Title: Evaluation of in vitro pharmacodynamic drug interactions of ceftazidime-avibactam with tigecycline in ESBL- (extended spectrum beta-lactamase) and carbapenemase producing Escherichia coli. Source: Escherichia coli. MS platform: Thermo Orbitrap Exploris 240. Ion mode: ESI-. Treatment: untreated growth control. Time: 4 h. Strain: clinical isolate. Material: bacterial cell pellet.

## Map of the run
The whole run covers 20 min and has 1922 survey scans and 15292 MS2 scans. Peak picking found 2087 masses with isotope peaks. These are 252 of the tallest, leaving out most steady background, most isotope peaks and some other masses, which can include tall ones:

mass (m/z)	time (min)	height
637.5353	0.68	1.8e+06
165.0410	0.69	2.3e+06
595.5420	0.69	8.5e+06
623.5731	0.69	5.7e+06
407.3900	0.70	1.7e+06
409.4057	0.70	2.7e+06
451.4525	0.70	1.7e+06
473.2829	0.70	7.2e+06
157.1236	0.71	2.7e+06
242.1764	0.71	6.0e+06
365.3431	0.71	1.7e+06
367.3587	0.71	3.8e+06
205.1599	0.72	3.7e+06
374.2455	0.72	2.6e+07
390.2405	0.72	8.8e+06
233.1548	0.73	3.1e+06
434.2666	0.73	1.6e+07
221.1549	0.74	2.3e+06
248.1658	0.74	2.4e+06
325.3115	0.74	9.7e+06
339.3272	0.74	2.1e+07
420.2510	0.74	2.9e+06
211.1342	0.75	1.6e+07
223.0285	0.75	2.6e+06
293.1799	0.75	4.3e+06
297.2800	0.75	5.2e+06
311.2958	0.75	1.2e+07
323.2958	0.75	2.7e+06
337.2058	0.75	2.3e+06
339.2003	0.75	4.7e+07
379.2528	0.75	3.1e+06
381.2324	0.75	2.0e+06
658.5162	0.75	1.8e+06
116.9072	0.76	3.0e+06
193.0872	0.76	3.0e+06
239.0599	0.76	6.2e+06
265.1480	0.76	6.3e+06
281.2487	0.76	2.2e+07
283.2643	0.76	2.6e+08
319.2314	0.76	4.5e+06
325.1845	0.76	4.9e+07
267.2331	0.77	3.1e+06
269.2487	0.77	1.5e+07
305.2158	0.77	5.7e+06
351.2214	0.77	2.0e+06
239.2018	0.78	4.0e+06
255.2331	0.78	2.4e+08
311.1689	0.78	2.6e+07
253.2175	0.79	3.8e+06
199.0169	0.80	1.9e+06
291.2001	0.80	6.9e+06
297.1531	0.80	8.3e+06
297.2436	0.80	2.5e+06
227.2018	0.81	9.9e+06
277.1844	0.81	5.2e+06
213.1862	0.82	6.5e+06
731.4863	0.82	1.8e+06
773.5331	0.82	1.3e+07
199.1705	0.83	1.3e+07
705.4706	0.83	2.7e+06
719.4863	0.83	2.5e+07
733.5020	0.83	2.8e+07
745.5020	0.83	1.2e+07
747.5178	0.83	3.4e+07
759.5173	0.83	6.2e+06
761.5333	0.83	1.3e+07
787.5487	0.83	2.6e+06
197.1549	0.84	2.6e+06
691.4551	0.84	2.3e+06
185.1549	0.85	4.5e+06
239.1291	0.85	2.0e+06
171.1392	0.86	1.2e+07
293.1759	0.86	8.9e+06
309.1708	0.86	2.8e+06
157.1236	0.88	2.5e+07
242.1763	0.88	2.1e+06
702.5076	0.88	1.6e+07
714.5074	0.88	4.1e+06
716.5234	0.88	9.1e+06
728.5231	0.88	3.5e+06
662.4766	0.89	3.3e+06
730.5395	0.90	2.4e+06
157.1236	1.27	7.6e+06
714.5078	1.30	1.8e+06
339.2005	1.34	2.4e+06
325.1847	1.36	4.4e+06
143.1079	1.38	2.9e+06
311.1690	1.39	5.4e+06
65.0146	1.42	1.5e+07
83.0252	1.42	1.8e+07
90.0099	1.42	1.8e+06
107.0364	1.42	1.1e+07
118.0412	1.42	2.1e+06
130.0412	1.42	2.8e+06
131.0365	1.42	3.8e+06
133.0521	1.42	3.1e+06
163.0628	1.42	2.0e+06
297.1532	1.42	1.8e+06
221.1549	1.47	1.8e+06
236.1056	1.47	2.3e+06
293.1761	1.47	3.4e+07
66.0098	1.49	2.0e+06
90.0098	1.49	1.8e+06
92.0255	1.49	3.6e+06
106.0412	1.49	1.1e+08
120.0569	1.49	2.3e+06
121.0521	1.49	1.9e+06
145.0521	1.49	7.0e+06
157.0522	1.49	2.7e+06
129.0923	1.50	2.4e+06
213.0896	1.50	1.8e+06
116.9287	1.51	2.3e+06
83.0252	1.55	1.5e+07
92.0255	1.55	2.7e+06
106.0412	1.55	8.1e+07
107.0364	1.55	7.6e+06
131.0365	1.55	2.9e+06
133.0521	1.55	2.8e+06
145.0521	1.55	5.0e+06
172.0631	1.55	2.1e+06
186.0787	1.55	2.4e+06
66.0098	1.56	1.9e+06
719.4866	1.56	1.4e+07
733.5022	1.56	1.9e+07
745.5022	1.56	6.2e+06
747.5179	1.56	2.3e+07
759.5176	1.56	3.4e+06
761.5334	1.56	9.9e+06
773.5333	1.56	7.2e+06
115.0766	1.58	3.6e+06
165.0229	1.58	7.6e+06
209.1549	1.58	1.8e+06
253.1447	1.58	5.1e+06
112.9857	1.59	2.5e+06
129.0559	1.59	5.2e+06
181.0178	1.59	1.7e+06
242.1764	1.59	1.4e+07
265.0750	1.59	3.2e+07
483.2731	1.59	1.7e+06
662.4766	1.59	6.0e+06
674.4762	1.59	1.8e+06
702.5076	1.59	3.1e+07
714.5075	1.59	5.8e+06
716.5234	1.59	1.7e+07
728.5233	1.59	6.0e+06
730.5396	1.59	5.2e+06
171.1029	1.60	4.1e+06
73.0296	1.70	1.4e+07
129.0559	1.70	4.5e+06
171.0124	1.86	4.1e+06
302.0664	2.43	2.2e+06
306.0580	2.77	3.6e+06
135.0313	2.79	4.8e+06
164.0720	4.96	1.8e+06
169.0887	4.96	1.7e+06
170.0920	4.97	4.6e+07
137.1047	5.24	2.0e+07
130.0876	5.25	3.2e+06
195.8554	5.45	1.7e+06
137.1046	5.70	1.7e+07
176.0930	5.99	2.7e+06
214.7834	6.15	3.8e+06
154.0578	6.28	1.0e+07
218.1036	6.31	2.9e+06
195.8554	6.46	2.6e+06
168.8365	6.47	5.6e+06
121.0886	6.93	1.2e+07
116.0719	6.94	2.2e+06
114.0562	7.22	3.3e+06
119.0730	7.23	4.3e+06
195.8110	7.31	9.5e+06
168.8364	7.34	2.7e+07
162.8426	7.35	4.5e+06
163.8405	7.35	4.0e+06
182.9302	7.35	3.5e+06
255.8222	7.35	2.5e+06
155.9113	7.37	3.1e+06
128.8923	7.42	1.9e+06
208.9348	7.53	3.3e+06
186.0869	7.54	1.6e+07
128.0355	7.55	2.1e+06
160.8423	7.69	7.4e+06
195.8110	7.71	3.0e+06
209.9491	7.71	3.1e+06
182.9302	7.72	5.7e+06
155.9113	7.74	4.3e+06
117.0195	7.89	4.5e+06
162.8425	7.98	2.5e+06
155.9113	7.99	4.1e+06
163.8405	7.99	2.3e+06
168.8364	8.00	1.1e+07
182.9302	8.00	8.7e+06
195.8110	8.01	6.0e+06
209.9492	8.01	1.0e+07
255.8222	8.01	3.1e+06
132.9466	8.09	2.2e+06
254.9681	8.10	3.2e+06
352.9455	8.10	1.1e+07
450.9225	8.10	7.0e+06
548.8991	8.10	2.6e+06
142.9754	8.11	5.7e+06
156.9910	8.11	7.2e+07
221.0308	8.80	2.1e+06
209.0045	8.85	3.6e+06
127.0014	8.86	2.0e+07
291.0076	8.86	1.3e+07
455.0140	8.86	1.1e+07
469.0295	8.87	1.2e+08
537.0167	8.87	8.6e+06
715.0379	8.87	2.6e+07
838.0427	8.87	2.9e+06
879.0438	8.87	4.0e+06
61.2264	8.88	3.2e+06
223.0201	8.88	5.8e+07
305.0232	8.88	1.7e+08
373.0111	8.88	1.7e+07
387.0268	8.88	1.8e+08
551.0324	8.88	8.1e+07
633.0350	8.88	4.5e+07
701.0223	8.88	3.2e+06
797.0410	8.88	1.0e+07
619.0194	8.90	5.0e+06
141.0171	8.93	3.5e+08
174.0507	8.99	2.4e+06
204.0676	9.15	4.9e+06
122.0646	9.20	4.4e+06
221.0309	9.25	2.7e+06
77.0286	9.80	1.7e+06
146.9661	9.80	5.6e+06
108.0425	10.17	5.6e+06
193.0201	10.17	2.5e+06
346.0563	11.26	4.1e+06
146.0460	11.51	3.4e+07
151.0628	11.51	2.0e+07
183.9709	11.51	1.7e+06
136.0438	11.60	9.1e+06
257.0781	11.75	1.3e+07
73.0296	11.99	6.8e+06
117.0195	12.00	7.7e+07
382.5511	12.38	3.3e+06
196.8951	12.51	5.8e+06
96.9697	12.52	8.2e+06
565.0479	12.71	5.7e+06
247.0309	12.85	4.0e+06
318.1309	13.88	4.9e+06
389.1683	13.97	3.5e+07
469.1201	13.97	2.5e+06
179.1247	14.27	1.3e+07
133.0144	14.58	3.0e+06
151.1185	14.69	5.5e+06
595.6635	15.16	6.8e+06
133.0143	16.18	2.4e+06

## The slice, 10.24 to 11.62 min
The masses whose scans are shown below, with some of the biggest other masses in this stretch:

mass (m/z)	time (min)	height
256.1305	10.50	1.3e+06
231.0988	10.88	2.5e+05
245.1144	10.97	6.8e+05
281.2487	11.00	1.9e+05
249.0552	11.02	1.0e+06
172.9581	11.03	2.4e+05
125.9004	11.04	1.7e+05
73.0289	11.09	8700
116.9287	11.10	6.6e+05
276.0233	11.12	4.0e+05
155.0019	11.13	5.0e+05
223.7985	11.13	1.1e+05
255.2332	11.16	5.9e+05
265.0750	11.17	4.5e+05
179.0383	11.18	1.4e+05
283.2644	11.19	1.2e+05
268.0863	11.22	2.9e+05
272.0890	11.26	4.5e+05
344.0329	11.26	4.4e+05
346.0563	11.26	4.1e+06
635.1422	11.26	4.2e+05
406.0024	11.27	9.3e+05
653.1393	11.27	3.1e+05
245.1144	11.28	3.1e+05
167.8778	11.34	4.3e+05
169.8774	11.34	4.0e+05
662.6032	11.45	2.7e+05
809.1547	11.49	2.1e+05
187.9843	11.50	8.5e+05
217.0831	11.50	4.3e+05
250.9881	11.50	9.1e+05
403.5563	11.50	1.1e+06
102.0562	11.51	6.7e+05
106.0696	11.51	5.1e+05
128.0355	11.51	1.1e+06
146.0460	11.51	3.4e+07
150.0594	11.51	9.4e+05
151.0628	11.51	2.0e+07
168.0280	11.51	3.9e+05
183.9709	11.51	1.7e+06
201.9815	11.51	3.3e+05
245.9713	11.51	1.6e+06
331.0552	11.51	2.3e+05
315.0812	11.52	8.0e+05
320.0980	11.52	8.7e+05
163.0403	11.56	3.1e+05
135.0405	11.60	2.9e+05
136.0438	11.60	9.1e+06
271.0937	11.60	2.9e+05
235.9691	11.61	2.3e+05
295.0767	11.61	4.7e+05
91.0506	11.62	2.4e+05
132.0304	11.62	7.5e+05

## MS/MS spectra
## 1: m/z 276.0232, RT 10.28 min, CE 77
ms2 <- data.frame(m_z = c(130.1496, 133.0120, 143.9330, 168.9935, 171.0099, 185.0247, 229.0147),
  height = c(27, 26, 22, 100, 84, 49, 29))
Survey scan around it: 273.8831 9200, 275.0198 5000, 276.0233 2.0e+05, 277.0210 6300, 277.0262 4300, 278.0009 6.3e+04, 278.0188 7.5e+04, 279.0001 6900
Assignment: Ranked ion formulas (unconfirmed): C14H8ClFNO2-, score 0.33. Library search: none.

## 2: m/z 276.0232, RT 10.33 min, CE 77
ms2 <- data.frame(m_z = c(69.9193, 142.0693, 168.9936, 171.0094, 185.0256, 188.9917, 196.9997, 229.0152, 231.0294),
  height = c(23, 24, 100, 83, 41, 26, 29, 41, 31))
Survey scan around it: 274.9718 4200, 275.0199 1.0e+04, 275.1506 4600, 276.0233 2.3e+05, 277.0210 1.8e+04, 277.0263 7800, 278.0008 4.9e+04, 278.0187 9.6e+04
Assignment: Ranked ion formulas (unconfirmed): C14H8ClFNO2-, score 0.35. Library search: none.

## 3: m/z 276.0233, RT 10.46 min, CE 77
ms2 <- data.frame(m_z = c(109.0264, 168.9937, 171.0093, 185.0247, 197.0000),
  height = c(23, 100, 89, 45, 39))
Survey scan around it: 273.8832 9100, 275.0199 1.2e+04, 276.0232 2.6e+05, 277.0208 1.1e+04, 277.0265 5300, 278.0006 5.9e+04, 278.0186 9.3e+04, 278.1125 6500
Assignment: Ranked ion formulas (unconfirmed): C14H8ClFNO2-, score 0.37. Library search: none.

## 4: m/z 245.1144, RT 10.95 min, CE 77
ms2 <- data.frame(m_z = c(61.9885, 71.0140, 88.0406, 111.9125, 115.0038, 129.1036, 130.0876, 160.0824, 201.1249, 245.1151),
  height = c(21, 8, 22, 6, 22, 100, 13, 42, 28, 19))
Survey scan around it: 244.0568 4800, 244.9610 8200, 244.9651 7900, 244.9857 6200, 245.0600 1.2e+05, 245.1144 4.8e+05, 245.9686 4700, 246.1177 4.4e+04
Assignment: Composition C10H17N2O5-; not identified further. Estimated probability 1.00. Likely class: Carboxylic acids and derivatives.
Assigned peaks:
- 71.0140: C3H3O2- loss of C7H14N2O3
- 88.0406: C3H6NO2- loss of C7H11NO3
- 115.0038: C4H3O4- loss of C6H14N2O
- 129.1036: C6H13N2O- loss of C4H4O4
- 130.0876: C6H12NO2- loss of C4H5NO3
- 201.1249: C9H17N2O3- loss of CO2
- 245.1151: C10H17N2O5- (precursor)

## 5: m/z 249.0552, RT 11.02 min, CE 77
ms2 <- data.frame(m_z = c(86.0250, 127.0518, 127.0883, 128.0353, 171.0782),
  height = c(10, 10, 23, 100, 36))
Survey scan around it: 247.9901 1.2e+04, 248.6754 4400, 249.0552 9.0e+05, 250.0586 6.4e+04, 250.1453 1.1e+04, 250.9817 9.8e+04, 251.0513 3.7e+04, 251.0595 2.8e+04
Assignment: C8H14N2O5S, seen as [M-H]-; assigned to gamma-Glutamylcysteine, NC(CCC(=O)NC(CS)C(=O)O)C(=O)O. Estimated probability 0.92. Likely class: Carboxylic acids and derivatives.
Assigned peaks:
- 86.0250: C3H4NO2- loss of C5H9NO3S
- 127.0518: C5H7N2O2- loss of C3H6O3S
- 127.0883: C6H11N2O- loss of C2H2O4S
- 128.0353: C5H6NO3- (piece *C(=O)CCC(N)C(=O)O)
- 171.0782: C7H11N2O3- loss of CH2O2S
Structure candidates for C8H14N2O5S [M-H]-, most likely first:
- gamma-Glutamylcysteine, NC(CCC(=O)NC(CS)C(=O)O)C(=O)O (0.92)
- something else (0.08)

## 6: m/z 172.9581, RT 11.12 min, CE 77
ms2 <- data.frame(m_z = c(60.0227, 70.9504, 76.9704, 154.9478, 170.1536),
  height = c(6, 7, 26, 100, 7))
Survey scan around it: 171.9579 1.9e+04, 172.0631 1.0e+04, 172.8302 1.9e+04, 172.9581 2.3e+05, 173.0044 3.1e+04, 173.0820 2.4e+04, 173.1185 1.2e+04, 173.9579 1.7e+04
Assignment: Tentative composition C2H5O5S2-. This scan alone may not settle the call. Estimated probability 0.87.
Assigned peaks:
- 76.9704: CHO2S- loss of CH4O3S
- 154.9478: C2H3O4S2- loss of H2O

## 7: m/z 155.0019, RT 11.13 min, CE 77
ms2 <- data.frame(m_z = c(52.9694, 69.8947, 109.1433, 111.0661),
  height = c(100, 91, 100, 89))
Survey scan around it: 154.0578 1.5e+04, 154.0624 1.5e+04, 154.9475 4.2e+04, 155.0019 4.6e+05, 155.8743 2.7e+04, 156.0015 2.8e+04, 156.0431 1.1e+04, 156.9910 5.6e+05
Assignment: Tentative composition C3H7O5S-. This scan alone may not settle the call.

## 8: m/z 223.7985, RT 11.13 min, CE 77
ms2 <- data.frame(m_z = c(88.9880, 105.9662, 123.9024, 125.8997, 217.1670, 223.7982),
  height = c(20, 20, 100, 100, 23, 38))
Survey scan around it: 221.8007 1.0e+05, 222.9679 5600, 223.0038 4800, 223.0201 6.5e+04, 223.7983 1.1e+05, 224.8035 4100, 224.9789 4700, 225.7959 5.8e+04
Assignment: Reads as inorganic or metal-containing ion. This scan alone may not settle the call. Estimated probability 0.78.

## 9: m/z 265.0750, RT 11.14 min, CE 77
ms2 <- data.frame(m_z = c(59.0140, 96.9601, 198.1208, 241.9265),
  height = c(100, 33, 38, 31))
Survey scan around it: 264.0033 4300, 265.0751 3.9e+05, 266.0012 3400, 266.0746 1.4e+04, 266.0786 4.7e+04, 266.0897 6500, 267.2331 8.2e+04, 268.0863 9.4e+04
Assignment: Tentative composition C10H17O6S-. Estimated probability 0.62.
Assigned peaks:
- 59.0140: C2H3O2-
- 96.9601: HO4S- loss of C10H16O2

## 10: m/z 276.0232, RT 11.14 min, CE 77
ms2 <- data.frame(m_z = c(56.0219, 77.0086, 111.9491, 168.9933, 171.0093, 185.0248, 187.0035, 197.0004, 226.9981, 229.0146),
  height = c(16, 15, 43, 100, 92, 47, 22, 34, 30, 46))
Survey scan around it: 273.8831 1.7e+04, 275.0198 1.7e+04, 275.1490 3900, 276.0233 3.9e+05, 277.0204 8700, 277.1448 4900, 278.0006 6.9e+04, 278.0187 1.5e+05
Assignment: Ranked ion formulas (unconfirmed): C14H8ClFNO2-, score 0.18. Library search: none.

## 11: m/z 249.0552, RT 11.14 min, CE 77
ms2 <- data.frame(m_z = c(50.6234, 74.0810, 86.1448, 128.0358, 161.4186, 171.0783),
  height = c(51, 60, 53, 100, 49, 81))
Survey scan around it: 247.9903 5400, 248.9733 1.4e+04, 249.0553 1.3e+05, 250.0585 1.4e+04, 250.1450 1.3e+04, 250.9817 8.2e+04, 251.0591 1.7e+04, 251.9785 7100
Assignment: [M-H]- of C8H14N2O5S; probably gamma-Glutamylcysteine, NC(CCC(=O)NC(CS)C(=O)O)C(=O)O or a near isomer. Much of the strong signal is not assigned to this ion.

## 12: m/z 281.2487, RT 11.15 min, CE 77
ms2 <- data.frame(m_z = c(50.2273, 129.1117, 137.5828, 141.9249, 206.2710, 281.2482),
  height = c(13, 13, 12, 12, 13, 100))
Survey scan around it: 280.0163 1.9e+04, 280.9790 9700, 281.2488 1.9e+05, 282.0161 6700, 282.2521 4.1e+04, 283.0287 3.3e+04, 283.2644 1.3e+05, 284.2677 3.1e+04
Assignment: Composition C18H33O2-; not identified further. This scan alone may not settle the call.

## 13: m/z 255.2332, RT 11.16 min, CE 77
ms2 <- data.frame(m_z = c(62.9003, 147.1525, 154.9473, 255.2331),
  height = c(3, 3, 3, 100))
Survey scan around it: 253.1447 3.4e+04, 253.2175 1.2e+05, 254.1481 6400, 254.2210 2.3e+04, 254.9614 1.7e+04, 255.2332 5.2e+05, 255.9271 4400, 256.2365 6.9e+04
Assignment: Composition C16H31O2-; not identified further.

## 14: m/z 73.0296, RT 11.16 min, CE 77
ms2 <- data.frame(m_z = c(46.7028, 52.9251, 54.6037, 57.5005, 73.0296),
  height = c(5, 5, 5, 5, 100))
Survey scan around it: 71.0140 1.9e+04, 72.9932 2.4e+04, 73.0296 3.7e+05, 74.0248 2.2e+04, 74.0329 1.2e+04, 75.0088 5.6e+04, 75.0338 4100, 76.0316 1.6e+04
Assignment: Tentative composition C3H5O2-. This scan alone may not settle the call.

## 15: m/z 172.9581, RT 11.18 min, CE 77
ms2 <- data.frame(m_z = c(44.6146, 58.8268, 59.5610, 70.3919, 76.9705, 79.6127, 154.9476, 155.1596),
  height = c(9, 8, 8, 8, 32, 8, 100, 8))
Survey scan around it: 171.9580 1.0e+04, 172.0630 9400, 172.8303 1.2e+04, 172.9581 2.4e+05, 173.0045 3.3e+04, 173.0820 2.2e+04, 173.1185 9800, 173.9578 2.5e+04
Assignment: Tentative composition C2H5O5S2-. This scan alone may not settle the call. Estimated probability 0.87.
Assigned peaks:
- 76.9705: CHO2S- loss of CH4O3S
- 154.9476: C2H3O4S2- loss of H2O

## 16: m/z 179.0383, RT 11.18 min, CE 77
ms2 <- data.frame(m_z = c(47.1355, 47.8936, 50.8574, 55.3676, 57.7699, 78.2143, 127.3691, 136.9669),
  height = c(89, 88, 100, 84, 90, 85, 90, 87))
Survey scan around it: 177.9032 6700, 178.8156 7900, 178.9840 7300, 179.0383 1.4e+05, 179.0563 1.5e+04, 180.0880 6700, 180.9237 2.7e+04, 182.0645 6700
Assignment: Tentative composition C6H11O4S-. Another ion of the same compound would help confirm this. Much of the strong signal is not assigned to this ion.

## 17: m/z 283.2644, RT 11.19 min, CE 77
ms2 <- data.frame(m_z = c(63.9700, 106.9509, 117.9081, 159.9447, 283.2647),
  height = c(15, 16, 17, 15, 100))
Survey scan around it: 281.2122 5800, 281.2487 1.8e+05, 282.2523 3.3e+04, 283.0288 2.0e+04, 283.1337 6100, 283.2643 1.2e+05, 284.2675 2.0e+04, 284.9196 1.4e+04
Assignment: Composition C18H35O2-; not identified further.

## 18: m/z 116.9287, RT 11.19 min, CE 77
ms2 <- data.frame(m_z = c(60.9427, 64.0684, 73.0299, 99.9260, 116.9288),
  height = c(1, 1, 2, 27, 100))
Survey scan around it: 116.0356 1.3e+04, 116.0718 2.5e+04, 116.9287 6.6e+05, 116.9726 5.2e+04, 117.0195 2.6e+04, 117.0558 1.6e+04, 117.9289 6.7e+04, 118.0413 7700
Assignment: Reads as inorganic or metal-containing ion. Estimated probability 0.65.

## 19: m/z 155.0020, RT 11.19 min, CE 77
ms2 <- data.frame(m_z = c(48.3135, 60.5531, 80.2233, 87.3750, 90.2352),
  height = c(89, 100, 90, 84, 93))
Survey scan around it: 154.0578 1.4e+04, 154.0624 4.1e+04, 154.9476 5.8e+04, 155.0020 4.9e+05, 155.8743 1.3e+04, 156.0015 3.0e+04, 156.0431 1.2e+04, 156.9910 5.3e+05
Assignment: Tentative composition C3H7O5S-. This scan alone may not settle the call. Much of the strong signal is not assigned to this ion.

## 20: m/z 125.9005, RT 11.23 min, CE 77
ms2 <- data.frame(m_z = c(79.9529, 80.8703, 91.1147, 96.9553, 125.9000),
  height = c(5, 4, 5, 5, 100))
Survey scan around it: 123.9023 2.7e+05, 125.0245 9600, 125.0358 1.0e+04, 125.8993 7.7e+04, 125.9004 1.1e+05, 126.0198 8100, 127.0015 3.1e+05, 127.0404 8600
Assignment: Reads as inorganic or metal-containing ion. Estimated probability 0.65.

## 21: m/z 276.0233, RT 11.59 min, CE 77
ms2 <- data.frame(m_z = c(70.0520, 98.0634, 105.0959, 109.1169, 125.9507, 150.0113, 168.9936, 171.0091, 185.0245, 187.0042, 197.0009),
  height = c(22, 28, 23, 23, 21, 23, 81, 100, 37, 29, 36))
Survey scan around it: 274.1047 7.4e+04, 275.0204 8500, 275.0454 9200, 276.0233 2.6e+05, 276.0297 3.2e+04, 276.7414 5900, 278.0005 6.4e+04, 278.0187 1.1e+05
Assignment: Ranked ion formulas (unconfirmed): C14H8ClFNO2-, score 0.18. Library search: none.

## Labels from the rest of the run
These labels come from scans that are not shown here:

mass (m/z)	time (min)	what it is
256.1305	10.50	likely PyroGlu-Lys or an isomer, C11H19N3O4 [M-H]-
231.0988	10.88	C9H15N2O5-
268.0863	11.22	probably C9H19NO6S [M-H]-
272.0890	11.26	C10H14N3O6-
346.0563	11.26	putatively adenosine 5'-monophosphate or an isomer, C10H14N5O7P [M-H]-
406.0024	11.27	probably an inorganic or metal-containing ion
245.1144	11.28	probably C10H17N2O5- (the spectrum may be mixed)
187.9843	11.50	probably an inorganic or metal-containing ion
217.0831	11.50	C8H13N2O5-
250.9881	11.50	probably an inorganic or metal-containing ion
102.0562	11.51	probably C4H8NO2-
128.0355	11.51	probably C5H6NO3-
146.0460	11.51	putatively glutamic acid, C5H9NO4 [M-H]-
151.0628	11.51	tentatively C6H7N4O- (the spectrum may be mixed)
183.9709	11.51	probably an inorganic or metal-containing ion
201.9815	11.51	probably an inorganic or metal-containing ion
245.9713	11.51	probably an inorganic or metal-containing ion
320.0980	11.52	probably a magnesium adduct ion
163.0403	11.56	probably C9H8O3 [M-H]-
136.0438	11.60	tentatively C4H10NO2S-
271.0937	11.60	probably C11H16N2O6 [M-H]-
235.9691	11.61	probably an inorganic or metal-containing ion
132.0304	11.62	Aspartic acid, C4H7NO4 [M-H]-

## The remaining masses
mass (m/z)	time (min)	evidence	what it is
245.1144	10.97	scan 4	C10H17N2O5-
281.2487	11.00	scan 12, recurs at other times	probably C18H33O2- (perhaps background, or a peak's tail)
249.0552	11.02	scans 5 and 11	gamma-Glutamylcysteine, C8H14N2O5S [M-H]-
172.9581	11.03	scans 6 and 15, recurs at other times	tentatively C2H5O5S2- (perhaps background, or a peak's tail)
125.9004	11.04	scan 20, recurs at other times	probably an inorganic or metal-containing ion (perhaps background, or a peak's tail)
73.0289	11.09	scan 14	tentatively C3H5O2-
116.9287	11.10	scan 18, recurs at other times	probably an inorganic or metal-containing ion (perhaps background, or a peak's tail)
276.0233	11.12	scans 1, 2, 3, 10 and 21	unlabelled
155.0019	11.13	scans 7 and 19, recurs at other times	tentatively C3H7O5S- (perhaps background, or a peak's tail)
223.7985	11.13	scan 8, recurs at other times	probably an inorganic or metal-containing ion (perhaps background, or a peak's tail)
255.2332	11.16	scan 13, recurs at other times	probably C16H31O2- (perhaps background, or a peak's tail)
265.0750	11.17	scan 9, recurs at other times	tentatively C10H17O6S- (perhaps background, or a peak's tail)
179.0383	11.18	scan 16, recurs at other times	tentatively C6H11O4S- (the spectrum may be mixed) (perhaps background, or a peak's tail)
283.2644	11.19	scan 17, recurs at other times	probably C18H35O2- (perhaps background, or a peak's tail)
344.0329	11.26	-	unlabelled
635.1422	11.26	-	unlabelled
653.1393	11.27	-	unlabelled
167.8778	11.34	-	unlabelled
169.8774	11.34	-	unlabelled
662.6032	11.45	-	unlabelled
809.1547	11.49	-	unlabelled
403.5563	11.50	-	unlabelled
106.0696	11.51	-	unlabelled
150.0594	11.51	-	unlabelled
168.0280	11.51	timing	probably [M+Na-2H]- of the molecule that gives 146.0460 (putatively glutamic acid)
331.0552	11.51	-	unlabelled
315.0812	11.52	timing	probably [2M+Na-2H]- of the molecule that gives 146.0460 (putatively glutamic acid)
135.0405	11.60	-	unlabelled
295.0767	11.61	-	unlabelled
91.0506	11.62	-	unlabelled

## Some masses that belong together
- At 11.51 min, 3 masses probably come from one molecule, putatively glutamic acid (C5H9NO4): 146.0460 [M-H]-, 168.0280 [M+Na-2H]- and 315.0812 [2M+Na-2H]-.